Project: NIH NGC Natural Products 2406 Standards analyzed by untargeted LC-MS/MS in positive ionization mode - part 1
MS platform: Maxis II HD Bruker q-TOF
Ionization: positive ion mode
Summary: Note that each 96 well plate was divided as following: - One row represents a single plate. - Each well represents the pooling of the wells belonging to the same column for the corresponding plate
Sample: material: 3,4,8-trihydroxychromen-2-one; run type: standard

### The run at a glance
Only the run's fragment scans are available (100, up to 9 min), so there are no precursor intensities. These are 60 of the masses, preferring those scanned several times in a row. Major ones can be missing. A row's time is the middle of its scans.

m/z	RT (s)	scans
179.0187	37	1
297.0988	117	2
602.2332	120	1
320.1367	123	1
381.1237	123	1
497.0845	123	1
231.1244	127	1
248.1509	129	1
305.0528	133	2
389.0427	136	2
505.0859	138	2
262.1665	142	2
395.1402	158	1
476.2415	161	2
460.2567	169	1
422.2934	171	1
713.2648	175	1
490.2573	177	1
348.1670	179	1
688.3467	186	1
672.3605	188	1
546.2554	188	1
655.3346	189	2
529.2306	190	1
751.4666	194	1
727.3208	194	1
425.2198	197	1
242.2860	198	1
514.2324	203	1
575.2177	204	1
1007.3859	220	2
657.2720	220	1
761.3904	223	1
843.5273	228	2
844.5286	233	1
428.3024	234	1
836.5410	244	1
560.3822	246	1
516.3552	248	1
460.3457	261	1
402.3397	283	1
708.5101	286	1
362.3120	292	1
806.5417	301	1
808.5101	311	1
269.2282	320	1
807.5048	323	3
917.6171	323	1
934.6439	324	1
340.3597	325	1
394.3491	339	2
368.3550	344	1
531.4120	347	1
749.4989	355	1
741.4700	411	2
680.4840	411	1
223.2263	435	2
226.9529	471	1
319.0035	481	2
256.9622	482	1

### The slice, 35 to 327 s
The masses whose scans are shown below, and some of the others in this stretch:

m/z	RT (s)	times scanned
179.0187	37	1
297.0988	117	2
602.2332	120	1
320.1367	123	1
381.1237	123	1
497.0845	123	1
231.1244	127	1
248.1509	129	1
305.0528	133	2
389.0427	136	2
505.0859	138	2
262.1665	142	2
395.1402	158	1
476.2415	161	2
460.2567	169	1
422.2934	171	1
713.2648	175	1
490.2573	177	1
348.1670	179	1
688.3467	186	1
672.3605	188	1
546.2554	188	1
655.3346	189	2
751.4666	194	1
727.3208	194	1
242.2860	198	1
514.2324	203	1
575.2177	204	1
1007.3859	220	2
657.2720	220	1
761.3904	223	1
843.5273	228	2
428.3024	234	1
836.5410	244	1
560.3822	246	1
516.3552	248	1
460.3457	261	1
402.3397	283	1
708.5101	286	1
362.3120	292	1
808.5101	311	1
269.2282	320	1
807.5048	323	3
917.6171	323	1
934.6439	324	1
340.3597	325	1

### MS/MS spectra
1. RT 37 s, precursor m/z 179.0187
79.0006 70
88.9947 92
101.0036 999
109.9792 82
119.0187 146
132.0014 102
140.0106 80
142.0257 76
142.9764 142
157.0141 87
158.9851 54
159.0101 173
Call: Ion formula probably C4H12NaO2S2+. This scan alone may not settle the call. Confidence 0.60.
Assigned peaks:
  m/z 101.0036 C2H6NaOS+ loss of C2H6OS

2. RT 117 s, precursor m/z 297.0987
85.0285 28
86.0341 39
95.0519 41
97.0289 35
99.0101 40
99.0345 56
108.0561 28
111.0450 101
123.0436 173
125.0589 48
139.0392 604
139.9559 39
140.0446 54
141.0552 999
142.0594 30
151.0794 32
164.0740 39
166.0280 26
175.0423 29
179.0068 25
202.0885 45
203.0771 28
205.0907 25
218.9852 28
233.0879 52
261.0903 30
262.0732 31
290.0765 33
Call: Ion formula probably C14H17O7+. Confidence 0.54.
Assigned peaks:
  m/z 111.0450 C6H7O2+ loss of C8H10O5
  m/z 123.0436 C7H7O2+ loss of C7H10O5
  m/z 125.0589 C7H9O2+ loss of C7H8O5
  m/z 139.0392 C7H7O3+ loss of C7H10O4
  m/z 141.0552 C7H9O3+ loss of C7H8O4

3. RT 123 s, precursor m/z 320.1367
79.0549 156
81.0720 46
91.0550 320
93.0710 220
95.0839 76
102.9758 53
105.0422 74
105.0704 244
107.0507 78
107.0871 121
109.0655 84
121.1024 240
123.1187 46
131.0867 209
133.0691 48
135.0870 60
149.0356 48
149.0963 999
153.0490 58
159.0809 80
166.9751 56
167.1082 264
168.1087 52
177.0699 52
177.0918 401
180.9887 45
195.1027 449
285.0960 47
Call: [M+NH4]+ of C13H18O8, probably 2-methylidene-3-(6-oxalooxyhexyl)butanedioic acid, C=C(C(=O)O)C(CCCCCCOC(=O)C(=O)O)C(=O)O. Confidence 0.72. Class: Carboxylic acids and derivatives.
Assigned peaks:
  m/z 79.0549 C6H7+
  m/z 91.0550 C7H7+
  m/z 93.0710 C7H9+
  m/z 95.0839 C7H11+
  m/z 105.0704 C8H9+
  m/z 107.0507 C7H7O+
  m/z 107.0871 C8H11+
  m/z 109.0655 C7H9O+
  m/z 121.1024 C9H13+ loss of C4H9NO8
  m/z 123.1187 C9H15+ loss of C4H7NO8
  m/z 131.0867 C10H11+
  m/z 149.0963 C10H13O+ loss of C3H9NO7
  m/z 159.0809 C11H11O+
  m/z 167.1082 C10H15O2+ loss of C3H7NO6
  m/z 177.0918 C11H13O2+
  m/z 195.1027 C11H15O3+ loss of C2H7NO5
  m/z 285.0960 C13H17O7+ loss of H2O + NH3
Structure candidates for C13H18O8 [M+NH4]+, most likely first:
  2-methylidene-3-(6-oxalooxyhexyl)butanedioic acid, C=C(C(=O)O)C(CCCCCCOC(=O)C(=O)O)C(=O)O, p=0.72
  none of these, p=0.28

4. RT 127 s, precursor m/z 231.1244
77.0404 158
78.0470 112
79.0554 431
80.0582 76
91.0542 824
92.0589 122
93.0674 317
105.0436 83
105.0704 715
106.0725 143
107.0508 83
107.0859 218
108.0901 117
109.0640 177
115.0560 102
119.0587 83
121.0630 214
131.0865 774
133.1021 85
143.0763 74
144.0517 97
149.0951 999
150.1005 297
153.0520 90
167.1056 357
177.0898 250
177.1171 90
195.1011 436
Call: Ion formula probably C11H19O5+. Confidence 0.89.
Assigned peaks:
  m/z 77.0404 C6H5+
  m/z 79.0554 C6H7+ loss of C5H12O5
  m/z 91.0542 C7H7+
  m/z 105.0704 C8H9+
  m/z 107.0508 C7H7O+
  m/z 107.0859 C8H11+ loss of C3H8O5
  m/z 109.0640 C7H9O+ loss of C4H10O4
  m/z 115.0560 C9H7+
  m/z 121.0630 C8H9O+
  m/z 131.0865 C10H11+
  m/z 133.1021 C10H13+
  m/z 149.0951 C10H13O+
  m/z 167.1056 C10H15O2+ loss of CH2O2 + H2O
  m/z 177.0898 C11H13O2+ loss of 3 H2O
  m/z 195.1011 C11H15O3+ loss of 2 H2O
Structure candidates for C11H18O5 [M+H]+, most likely first:
  2-(6-hydroxyhexyl)-3-methylidenebutanedioic acid, C=C(C(=O)O)C(CCCCCCO)C(=O)O, p=0.15
  none of these, p=0.85

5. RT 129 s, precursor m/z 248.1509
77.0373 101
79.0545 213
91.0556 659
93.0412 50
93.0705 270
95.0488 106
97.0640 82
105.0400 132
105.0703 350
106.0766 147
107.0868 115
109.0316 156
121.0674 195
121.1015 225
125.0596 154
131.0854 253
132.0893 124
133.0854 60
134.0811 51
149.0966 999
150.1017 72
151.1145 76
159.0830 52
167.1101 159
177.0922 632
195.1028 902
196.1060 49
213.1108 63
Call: Likely formula C11H18O5 ([M+NH4]+, ion C11H22NO5+). Confidence 0.96.
Assigned peaks:
  m/z 77.0373 C6H5+
  m/z 79.0545 C6H7+
  m/z 91.0556 C7H7+
  m/z 93.0705 C7H9+
  m/z 95.0488 C6H7O+
  m/z 97.0640 C6H9O+ loss of C5H13NO4
  m/z 105.0703 C8H9+
  m/z 107.0868 C8H11+
  m/z 121.1015 C9H13+
  m/z 125.0596 C7H9O2+
  m/z 131.0854 C10H11+
  m/z 133.0854 C6H13O3+ loss of C5H9NO2
  m/z 149.0966 C10H13O+
  m/z 177.0922 C11H13O2+
  m/z 195.1028 C11H15O3+ loss of 2 H2O + NH3
  m/z 213.1108 C11H17O4+ loss of H2O + NH3

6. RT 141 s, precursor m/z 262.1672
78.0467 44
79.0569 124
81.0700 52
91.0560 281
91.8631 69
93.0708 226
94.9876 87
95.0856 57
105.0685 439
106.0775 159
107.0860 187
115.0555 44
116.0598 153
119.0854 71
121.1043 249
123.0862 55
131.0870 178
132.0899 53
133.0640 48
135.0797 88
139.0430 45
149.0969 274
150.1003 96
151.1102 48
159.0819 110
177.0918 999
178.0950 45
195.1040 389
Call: Ion formula C12H24NO5+; adduct and structure open. Confidence 0.95.
Assigned peaks:
  m/z 81.0700 C6H9+ loss of C6H15NO5
  m/z 91.0560 C7H7+
  m/z 93.0708 C7H9+
  m/z 95.0856 C7H11+ loss of C5H13NO5
  m/z 105.0685 C8H9+
  m/z 107.0860 C8H11+
  m/z 115.0555 C9H7+
  m/z 119.0854 C9H11+
  m/z 131.0870 C10H11+
  m/z 133.0640 C9H9O+
  m/z 135.0797 C9H11O+
  m/z 149.0969 C10H13O+
  m/z 151.1102 C10H15O+
  m/z 159.0819 C11H11O+
  m/z 177.0918 C11H13O2+

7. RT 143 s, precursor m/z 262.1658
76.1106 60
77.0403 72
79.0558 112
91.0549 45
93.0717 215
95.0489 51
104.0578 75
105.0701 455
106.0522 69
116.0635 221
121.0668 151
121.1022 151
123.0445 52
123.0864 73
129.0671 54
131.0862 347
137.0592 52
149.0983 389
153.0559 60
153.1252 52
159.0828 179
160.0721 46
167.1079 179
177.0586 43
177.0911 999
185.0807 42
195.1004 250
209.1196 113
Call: Ion formula C12H24NO5+; adduct and structure open. Confidence 0.95.
Assigned peaks:
  m/z 77.0403 C6H5+
  m/z 79.0558 C6H7+
  m/z 91.0549 C7H7+
  m/z 93.0717 C7H9+
  m/z 95.0489 C6H7O+
  m/z 105.0701 C8H9+
  m/z 121.1022 C9H13+
  m/z 123.0445 C7H7O2+
  m/z 131.0862 C10H11+
  m/z 137.0592 C8H9O2+
  m/z 167.1079 C10H15O2+
  m/z 177.0911 C11H13O2+
  m/z 185.0807 C9H13O4+
  m/z 195.1004 C11H15O3+
  m/z 209.1196 C12H17O3+ loss of 2 H2O + NH3

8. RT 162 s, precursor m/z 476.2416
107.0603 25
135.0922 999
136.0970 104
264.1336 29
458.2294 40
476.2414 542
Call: Ion formula probably C29H34NO5+. Another ion of the same compound would help confirm this. Some main peaks are unassigned, so the spectrum may be mixed.

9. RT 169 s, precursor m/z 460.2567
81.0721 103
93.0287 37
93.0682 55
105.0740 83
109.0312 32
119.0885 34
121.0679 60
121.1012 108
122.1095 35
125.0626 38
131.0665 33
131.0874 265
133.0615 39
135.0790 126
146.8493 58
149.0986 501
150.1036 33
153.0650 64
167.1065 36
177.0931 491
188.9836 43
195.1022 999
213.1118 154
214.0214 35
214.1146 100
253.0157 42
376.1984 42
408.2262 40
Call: Ion formula probably C22H38NO9+. Confidence 0.87.
Assigned peaks:
  m/z 93.0682 C7H9+
  m/z 121.1012 C9H13+
  m/z 131.0874 C10H11+
  m/z 135.0790 C9H11O+
  m/z 177.0931 C11H13O2+
  m/z 195.1022 C11H15O3+
  m/z 213.1118 C11H17O4+
  m/z 376.1984 C17H30NO8+ loss of C5H8O
Structure candidates for C22H34O9 [M+NH4]+, most likely first:
  Asperwelwinate A, C=C(C(=O)O)C(CCCCCCOC(=O)C(CCCCCCO)C(=C)C(=O)O)C(=O)O, p=0.07
  Asperwelwinate B, C=C(C(=O)O)C(CCCCCCOC(=O)C(CCCCC(C)O)C(=C)C(=O)O)C(=O)O, p=0.04
  none of these, p=0.89

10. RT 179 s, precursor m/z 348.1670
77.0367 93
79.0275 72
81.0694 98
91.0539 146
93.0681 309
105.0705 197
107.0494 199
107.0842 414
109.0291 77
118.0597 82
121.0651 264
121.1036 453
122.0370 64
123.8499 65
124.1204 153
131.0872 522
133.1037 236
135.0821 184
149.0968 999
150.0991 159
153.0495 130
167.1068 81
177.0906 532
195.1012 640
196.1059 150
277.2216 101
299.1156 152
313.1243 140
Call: Ion formula C15H26NO8+; adduct and structure open. Confidence 0.91.
Assigned peaks:
  m/z 77.0367 C6H5+
  m/z 81.0694 C6H9+
  m/z 91.0539 C7H7+
  m/z 93.0681 C7H9+
  m/z 105.0705 C8H9+
  m/z 107.0494 C7H7O+
  m/z 107.0842 C8H11+
  m/z 109.0291 C6H5O2+
  m/z 121.0651 C8H9O+
  m/z 131.0872 C10H11+
  m/z 135.0821 C9H11O+
  m/z 149.0968 C10H13O+ loss of C5H13NO7
  m/z 167.1068 C10H15O2+ loss of C5H11NO6
  m/z 177.0906 C11H13O2+
  m/z 195.1012 C11H15O3+ loss of C4H11NO5
  m/z 299.1156 C14H19O7+

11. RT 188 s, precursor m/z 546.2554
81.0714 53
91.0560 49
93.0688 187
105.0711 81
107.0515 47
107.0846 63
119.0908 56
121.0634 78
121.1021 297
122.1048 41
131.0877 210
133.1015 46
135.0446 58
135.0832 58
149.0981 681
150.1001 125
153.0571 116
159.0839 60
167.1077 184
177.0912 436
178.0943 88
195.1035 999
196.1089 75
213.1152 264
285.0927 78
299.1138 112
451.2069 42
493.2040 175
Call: Ion formula probably C25H40NO12+. Confidence 0.55.
Assigned peaks:
  m/z 81.0714 C6H9+
  m/z 91.0560 C7H7+
  m/z 93.0688 C7H9+
  m/z 105.0711 C8H9+
  m/z 107.0846 C8H11+
  m/z 121.0634 C8H9O+
  m/z 121.1021 C9H13+
  m/z 133.1015 C10H13+
  m/z 135.0446 C8H7O2+
  m/z 167.1077 C10H15O2+
  m/z 177.0912 C11H13O2+
  m/z 195.1035 C11H15O3+
  m/z 285.0927 C20H13O2+
  m/z 299.1138 C14H19O7+
  m/z 493.2040 C25H33O10+ loss of 2 H2O + NH3

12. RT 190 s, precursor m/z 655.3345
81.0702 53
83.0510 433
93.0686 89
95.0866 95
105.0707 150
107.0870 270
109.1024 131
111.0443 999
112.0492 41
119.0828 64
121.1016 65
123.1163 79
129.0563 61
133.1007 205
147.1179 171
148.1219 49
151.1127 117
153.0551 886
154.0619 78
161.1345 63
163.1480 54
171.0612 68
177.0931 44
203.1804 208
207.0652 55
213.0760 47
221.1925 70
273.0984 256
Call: Ion formula probably C31H52NaO13+. This spectrum alone may not be enough to confirm it. Confidence 0.53.
Assigned peaks:
  m/z 81.0702 C6H9+
  m/z 83.0510 C5H7O+
  m/z 95.0866 C7H11+
  m/z 105.0707 C8H9+
  m/z 107.0870 C8H11+
  m/z 109.1024 C8H13+
  m/z 111.0443 C6H7O2+
  m/z 121.1016 C9H13+
  m/z 129.0563 C6H9O3+
  m/z 147.1179 C11H15+
  m/z 151.1127 C10H15O+
  m/z 153.0551 C8H9O3+
  m/z 163.1480 C12H19+
  m/z 171.0612 C6H12NaO4+
  m/z 177.0931 C11H13O2+
  m/z 203.1804 C15H23+
  m/z 213.0760 C10H13O5+
  m/z 221.1925 C15H25O+
  m/z 273.0984 C12H17O7+
Structure candidates for C31H52O13 [M+Na]+, most likely first:
  COC(=O)C(OC(=O)C(OC(=O)C(OC(=O)C(OC(=O)C(OC(=O)C(O)C(C)C)C(C)C)C(C)C)C(C)C)C(C)C)C(C)C, p=0.28
  none of these, p=0.72

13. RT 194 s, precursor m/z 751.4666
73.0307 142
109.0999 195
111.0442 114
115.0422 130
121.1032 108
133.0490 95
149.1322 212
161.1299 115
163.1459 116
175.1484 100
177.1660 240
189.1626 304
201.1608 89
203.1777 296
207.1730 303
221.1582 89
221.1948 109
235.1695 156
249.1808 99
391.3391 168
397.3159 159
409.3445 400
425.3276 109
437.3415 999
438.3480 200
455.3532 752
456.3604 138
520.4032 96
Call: Likely formula C41H66O12 ([M+H]+, ion C41H67O12+). Confidence 0.83.
Assigned peaks:
  m/z 109.0999 C8H13+
  m/z 111.0442 C6H7O2+
  m/z 133.0490 C5H9O4+
  m/z 149.1322 C11H17+
  m/z 175.1484 C13H19+
  m/z 189.1626 C14H21+
  m/z 203.1777 C15H23+
  m/z 207.1730 C14H23O+
  m/z 235.1695 C15H23O2+
  m/z 409.3445 C29H45O+
  m/z 425.3276 C25H45O5+
  m/z 437.3415 C30H45O2+
  m/z 455.3532 C30H47O3+
Structure candidates for C41H66O12 [M+H]+, most likely first:
  CC1OC(OC2CCC3(C)C(CCC4(C)C3CC=C3C5CC(C)(C)CCC5(C(=O)O)CCC34C)C2(C)CO)C(O)C(O)C1OC1OCC(O)C(O)C1O, p=0.14
  CC1OC(OC2CCC3(C)C(CCC4(C)C3CC=C3C5CC(C)(C)CCC5(C(=O)O)CCC34C)C2(C)CO)C(O)C(OC2OCC(O)C(O)C2O)C1O (in silico), p=0.14
  alpha-Hederin, CC1OC(OC2C(OC3CCC4(C)C(CCC5(C)C4CC=C4C6CC(C)(C)CCC6(C(=O)O)CCC45C)C3(C)CO)OCC(O)C2O)C(O)C(O)C1O, p=0.05
  CC1OC(OC2CCC3(C)C(CCC4(C)C3CC=C3C5CC(C)(C)CCC5(C(=O)O)CCC34C)C2(C)CO)C(OC2OCC(O)C(O)C2O)C(O)C1O, p=0.04
  none of these, p=0.63

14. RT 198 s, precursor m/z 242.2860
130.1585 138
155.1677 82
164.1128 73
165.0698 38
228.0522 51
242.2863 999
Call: Ion formula probably C16H36N+.

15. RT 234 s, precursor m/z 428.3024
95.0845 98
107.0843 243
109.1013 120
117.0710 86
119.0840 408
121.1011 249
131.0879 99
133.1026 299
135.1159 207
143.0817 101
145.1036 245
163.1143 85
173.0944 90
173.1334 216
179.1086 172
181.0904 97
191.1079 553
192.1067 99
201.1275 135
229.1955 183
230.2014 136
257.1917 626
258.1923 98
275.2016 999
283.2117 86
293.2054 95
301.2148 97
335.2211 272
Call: Ion formula probably C23H42NO6+. Confidence 0.54.
Assigned peaks:
  m/z 95.0845 C7H11+
  m/z 107.0843 C8H11+
  m/z 109.1013 C8H13+
  m/z 117.0710 C9H9+
  m/z 119.0840 C9H11+
  m/z 121.1011 C9H13+
  m/z 133.1026 C10H13+
  m/z 135.1159 C10H15+
  m/z 173.0944 C12H13O+
  m/z 173.1334 C13H17+
  m/z 179.1086 C11H15O2+
  m/z 191.1079 C12H15O2+
  m/z 201.1275 C14H17O+
  m/z 229.1955 C17H25+
  m/z 301.2148 C20H29O2+
  m/z 335.2211 C20H31O4+

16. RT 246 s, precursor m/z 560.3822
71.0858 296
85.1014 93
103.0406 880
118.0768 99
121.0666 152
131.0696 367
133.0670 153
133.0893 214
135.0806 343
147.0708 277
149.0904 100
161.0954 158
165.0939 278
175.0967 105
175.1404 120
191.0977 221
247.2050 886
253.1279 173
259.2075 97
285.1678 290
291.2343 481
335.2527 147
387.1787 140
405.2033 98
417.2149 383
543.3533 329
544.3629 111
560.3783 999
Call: Ion formula C29H54NO9+; adduct and structure open. Confidence 0.97.
Assigned peaks:
  m/z 71.0858 C5H11+
  m/z 85.1014 C6H13+
  m/z 103.0406 C4H7O3+
  m/z 121.0666 C8H9O+
  m/z 131.0696 C6H11O3+
  m/z 135.0806 C9H11O+
  m/z 161.0954 C11H13O+
  m/z 175.0967 C8H15O4+
  m/z 247.2050 C17H27O+
  m/z 253.1279 C10H21O7+
  m/z 259.2075 C18H27O+
  m/z 285.1678 C15H25O5+
  m/z 291.2343 C19H31O2+
  m/z 417.2149 C20H33O9+ loss of C9H21N
  m/z 543.3533 C29H51O9+ loss of NH3
  m/z 560.3783 C29H54NO9+ precursor

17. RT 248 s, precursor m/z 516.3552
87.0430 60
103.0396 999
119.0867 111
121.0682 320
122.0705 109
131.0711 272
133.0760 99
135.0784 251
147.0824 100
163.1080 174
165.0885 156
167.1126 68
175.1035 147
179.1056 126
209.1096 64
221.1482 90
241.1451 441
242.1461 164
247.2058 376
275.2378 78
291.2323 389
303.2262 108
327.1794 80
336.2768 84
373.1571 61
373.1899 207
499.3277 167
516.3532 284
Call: Tentatively CCCCCCCCCc1ccc(OCCOCCOCCOCCOCCOCC(=O)O)cc1 (C27H46O8, [M+NH4]+). Confidence 0.59.
Assigned peaks:
  m/z 87.0430 C4H7O2+
  m/z 103.0396 C4H7O3+
  m/z 119.0867 C9H11+
  m/z 131.0711 C6H11O3+
  m/z 147.0824 C10H11O+
  m/z 179.1056 C11H15O2+
  m/z 241.1451 C13H21O4+
  m/z 247.2058 C17H27O+
  m/z 275.2378 C19H31O+
  m/z 291.2323 C19H31O2+
  m/z 327.1794 C17H27O6+ loss of C10H23NO2
  m/z 336.2768 C17H38NO5+ loss of C10H12O3
  m/z 373.1899 C18H29O8+ loss of C9H21N
  m/z 499.3277 C27H47O8+ loss of NH3
  m/z 516.3532 C27H50NO8+ precursor
Structure candidates for C27H46O8 [M+NH4]+, most likely first:
  CCCCCCCCCc1ccc(OCCOCCOCCOCCOCCOCC(=O)O)cc1, p=0.59
  CCC(C)CCC(CC)c1ccc(OCCOCCOCCOCCOCCOCC(=O)O)cc1, p=0.04
  none of these, p=0.37

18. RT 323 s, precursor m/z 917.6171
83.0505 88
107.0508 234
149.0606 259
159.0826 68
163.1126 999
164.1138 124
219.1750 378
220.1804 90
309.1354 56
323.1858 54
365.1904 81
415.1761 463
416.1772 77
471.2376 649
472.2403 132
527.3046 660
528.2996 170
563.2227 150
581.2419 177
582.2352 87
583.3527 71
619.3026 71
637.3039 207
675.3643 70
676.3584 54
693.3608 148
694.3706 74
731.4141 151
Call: [M+H]+ of C56H84O10, probably CC(C)(C)c1cc(CCC(=O)OCC(CO)(COC(=O)CCc2cc(C(C)(C)C)c(O)c(C(C)(C)C)c2)COC(=O)CCc2cc(C(C)(C)C)c(O)c(C(C)(C)C)c2)cc(C(C)(C)C)c1O. Confidence 0.72.
Assigned peaks:
  m/z 83.0505 C5H7O+
  m/z 107.0508 C7H7O+ hydroxybenzyl
  m/z 149.0606 C9H9O2+
  m/z 163.1126 C11H15O+
  m/z 219.1750 C15H23O+ from *Cc1cc(C(C)(C)C)c(O)c(C(C)(C)C)c1
  m/z 309.1354 C16H21O6+
  m/z 323.1858 C18H27O5+
  m/z 365.1904 C27H25O+
  m/z 415.1761 C23H27O7+
  m/z 527.3046 C31H43O7+
  m/z 563.2227 C32H35O9+
  m/z 581.2419 C32H37O10+
  m/z 583.3527 C31H51O10+
  m/z 637.3039 C36H45O10+
  m/z 693.3608 C40H53O10+
  m/z 731.4141 C44H59O9+ loss of C12H26O
Structure candidates for C56H84O10 [M+H]+, most likely first:
  CC(C)(C)c1cc(CCC(=O)OCC(CO)(COC(=O)CCc2cc(C(C)(C)C)c(O)c(C(C)(C)C)c2)COC(=O)CCc2cc(C(C)(C)C)c(O)c(C(C)(C)C)c2)cc(C(C)(C)C)c1O, p=0.72
  none of these, p=0.28

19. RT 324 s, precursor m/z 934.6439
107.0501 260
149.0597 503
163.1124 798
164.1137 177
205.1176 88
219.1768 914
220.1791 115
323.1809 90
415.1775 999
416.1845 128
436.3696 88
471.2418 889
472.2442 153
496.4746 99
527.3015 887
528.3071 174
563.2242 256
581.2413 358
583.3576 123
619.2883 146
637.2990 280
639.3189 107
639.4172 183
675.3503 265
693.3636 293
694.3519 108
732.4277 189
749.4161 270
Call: Comes out with scan 18, and together they fit one molecule, C56H84O10, as [M+H]+ there and [M+NH4]+ here. [M+NH4]+ of C56H84O10, probably CC(C)(C)c1cc(CCC(=O)OCC(CO)(COC(=O)CCc2cc(C(C)(C)C)c(O)c(C(C)(C)C)c2)COC(=O)CCc2cc(C(C)(C)C)c(O)c(C(C)(C)C)c2)cc(C(C)(C)C)c1O. Confidence 0.73.
Assigned peaks:
  m/z 107.0501 C7H7O+ hydroxybenzyl
  m/z 149.0597 C9H9O2+
  m/z 163.1124 C11H15O+
  m/z 219.1768 C15H23O+ from *Cc1cc(C(C)(C)C)c(O)c(C(C)(C)C)c1
  m/z 323.1809 C25H23+
  m/z 415.1775 C23H27O7+
  m/z 416.1845 C26H26NO4+
  m/z 471.2418 C27H35O7+
  m/z 496.4746 C31H62NO3+
  m/z 527.3015 C31H43O7+
  m/z 581.2413 C32H37O10+
  m/z 583.3576 C35H51O7+
  m/z 637.2990 C36H45O10+
  m/z 639.3189 C36H47O10+
  m/z 639.4172 C35H59O10+
  m/z 693.3636 C40H53O10+
  m/z 694.3519 C39H52NO10+
Structure candidates for C56H84O10 [M+NH4]+, most likely first:
  CC(C)(C)c1cc(CCC(=O)OCC(CO)(COC(=O)CCc2cc(C(C)(C)C)c(O)c(C(C)(C)C)c2)COC(=O)CCc2cc(C(C)(C)C)c(O)c(C(C)(C)C)c2)cc(C(C)(C)C)c1O, p=0.73
  none of these, p=0.27

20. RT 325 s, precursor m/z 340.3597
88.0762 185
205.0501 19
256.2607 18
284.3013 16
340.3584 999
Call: Likely formula C22H45NO ([M+H]+, ion C22H46NO+). This scan alone may not settle the call. Confidence 0.86.
Assigned peaks:
  m/z 88.0762 C4H10NO+
  m/z 256.2607 C16H34NO+ loss of C6H12
  m/z 340.3584 C22H46NO+ precursor
Structure candidates for C22H45NO [M+H]+, most likely first:
  N-octadecylbutanamide, CCCCCCCCCCCCCCCCCCNC(=O)CCC, p=0.38
  2-methyl-N-octadecylpropanamide, CCCCCCCCCCCCCCCCCCNC(=O)C(C)C, p=0.04
  none of these, p=0.58

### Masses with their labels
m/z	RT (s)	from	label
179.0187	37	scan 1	tentatively C4H12NaO2S2+
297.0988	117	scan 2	tentatively C14H17O7+
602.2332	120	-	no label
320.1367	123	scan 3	likely 2-methylidene-3-(6-oxalooxyhexyl)butanedioic acid, C13H18O8 [M+NH4]+
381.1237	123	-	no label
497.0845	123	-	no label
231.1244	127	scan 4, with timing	probably [M+H]+ of the molecule that gives 248.1509 (C11H18O5)
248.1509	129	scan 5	probably C11H18O5 [M+NH4]+
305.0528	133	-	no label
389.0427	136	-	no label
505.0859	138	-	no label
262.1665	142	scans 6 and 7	C12H24NO5+
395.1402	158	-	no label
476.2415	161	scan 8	tentatively C29H34NO5+ (the spectrum may be mixed)
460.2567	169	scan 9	tentatively C22H38NO9+
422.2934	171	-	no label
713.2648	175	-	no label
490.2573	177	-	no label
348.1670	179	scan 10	C15H26NO8+
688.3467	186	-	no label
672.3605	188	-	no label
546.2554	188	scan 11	tentatively C25H40NO12+
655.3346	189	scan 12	tentatively C31H52NaO13+
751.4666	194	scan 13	probably C41H66O12 [M+H]+
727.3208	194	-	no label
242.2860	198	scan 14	tentatively C16H36N+
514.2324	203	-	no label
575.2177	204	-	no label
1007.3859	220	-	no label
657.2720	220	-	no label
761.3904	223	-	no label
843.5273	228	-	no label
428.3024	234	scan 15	tentatively C23H42NO6+
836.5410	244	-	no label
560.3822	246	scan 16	C29H54NO9+
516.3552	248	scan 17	tentatively CCCCCCCCCc1ccc(OCCOCCOCCOCCOCCOCC(=O)O)cc1, C27H46O8 [M+NH4]+, usually a lab contaminant
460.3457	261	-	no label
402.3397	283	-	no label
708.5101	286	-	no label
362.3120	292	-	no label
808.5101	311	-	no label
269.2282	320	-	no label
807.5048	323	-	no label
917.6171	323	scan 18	likely CC(C)(C)c1cc(CCC(=O)OCC(CO)(COC(=O)CCc2cc(C(C)(C)C)c(O)c(C(C)(C)C)c2)COC(=O)CCc2cc(C(C)(C)C)c(O)c(C(C)(C)C)c2)cc(C(C)(C)C)c1O, C56H84O10 [M+H]+, usually a lab contaminant
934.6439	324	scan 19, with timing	probably [M+NH4]+ of the molecule that gives 917.6171 (C56H84O10), usually a lab contaminant
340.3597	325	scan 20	probably C22H45NO [M+H]+

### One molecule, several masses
- At 129 s, 2 masses probably come from one molecule, C11H18O5: 248.1509 [M+NH4]+ and 231.1244 [M+H]+.
- At 323 s, 2 masses probably come from one molecule, likely CC(C)(C)c1cc(CCC(=O)OCC(CO)(COC(=O)CCc2cc(C(C)(C)C)c(O)c(C(C)(C)C)c2)COC(=O)CCc2cc(C(C)(C)C)c(O)c(C(C)(C)C)c2)cc(C(C)(C)C)c1O (C56H84O10), usually a lab contaminant: 917.6171 [M+H]+ and 934.6439 [M+NH4]+.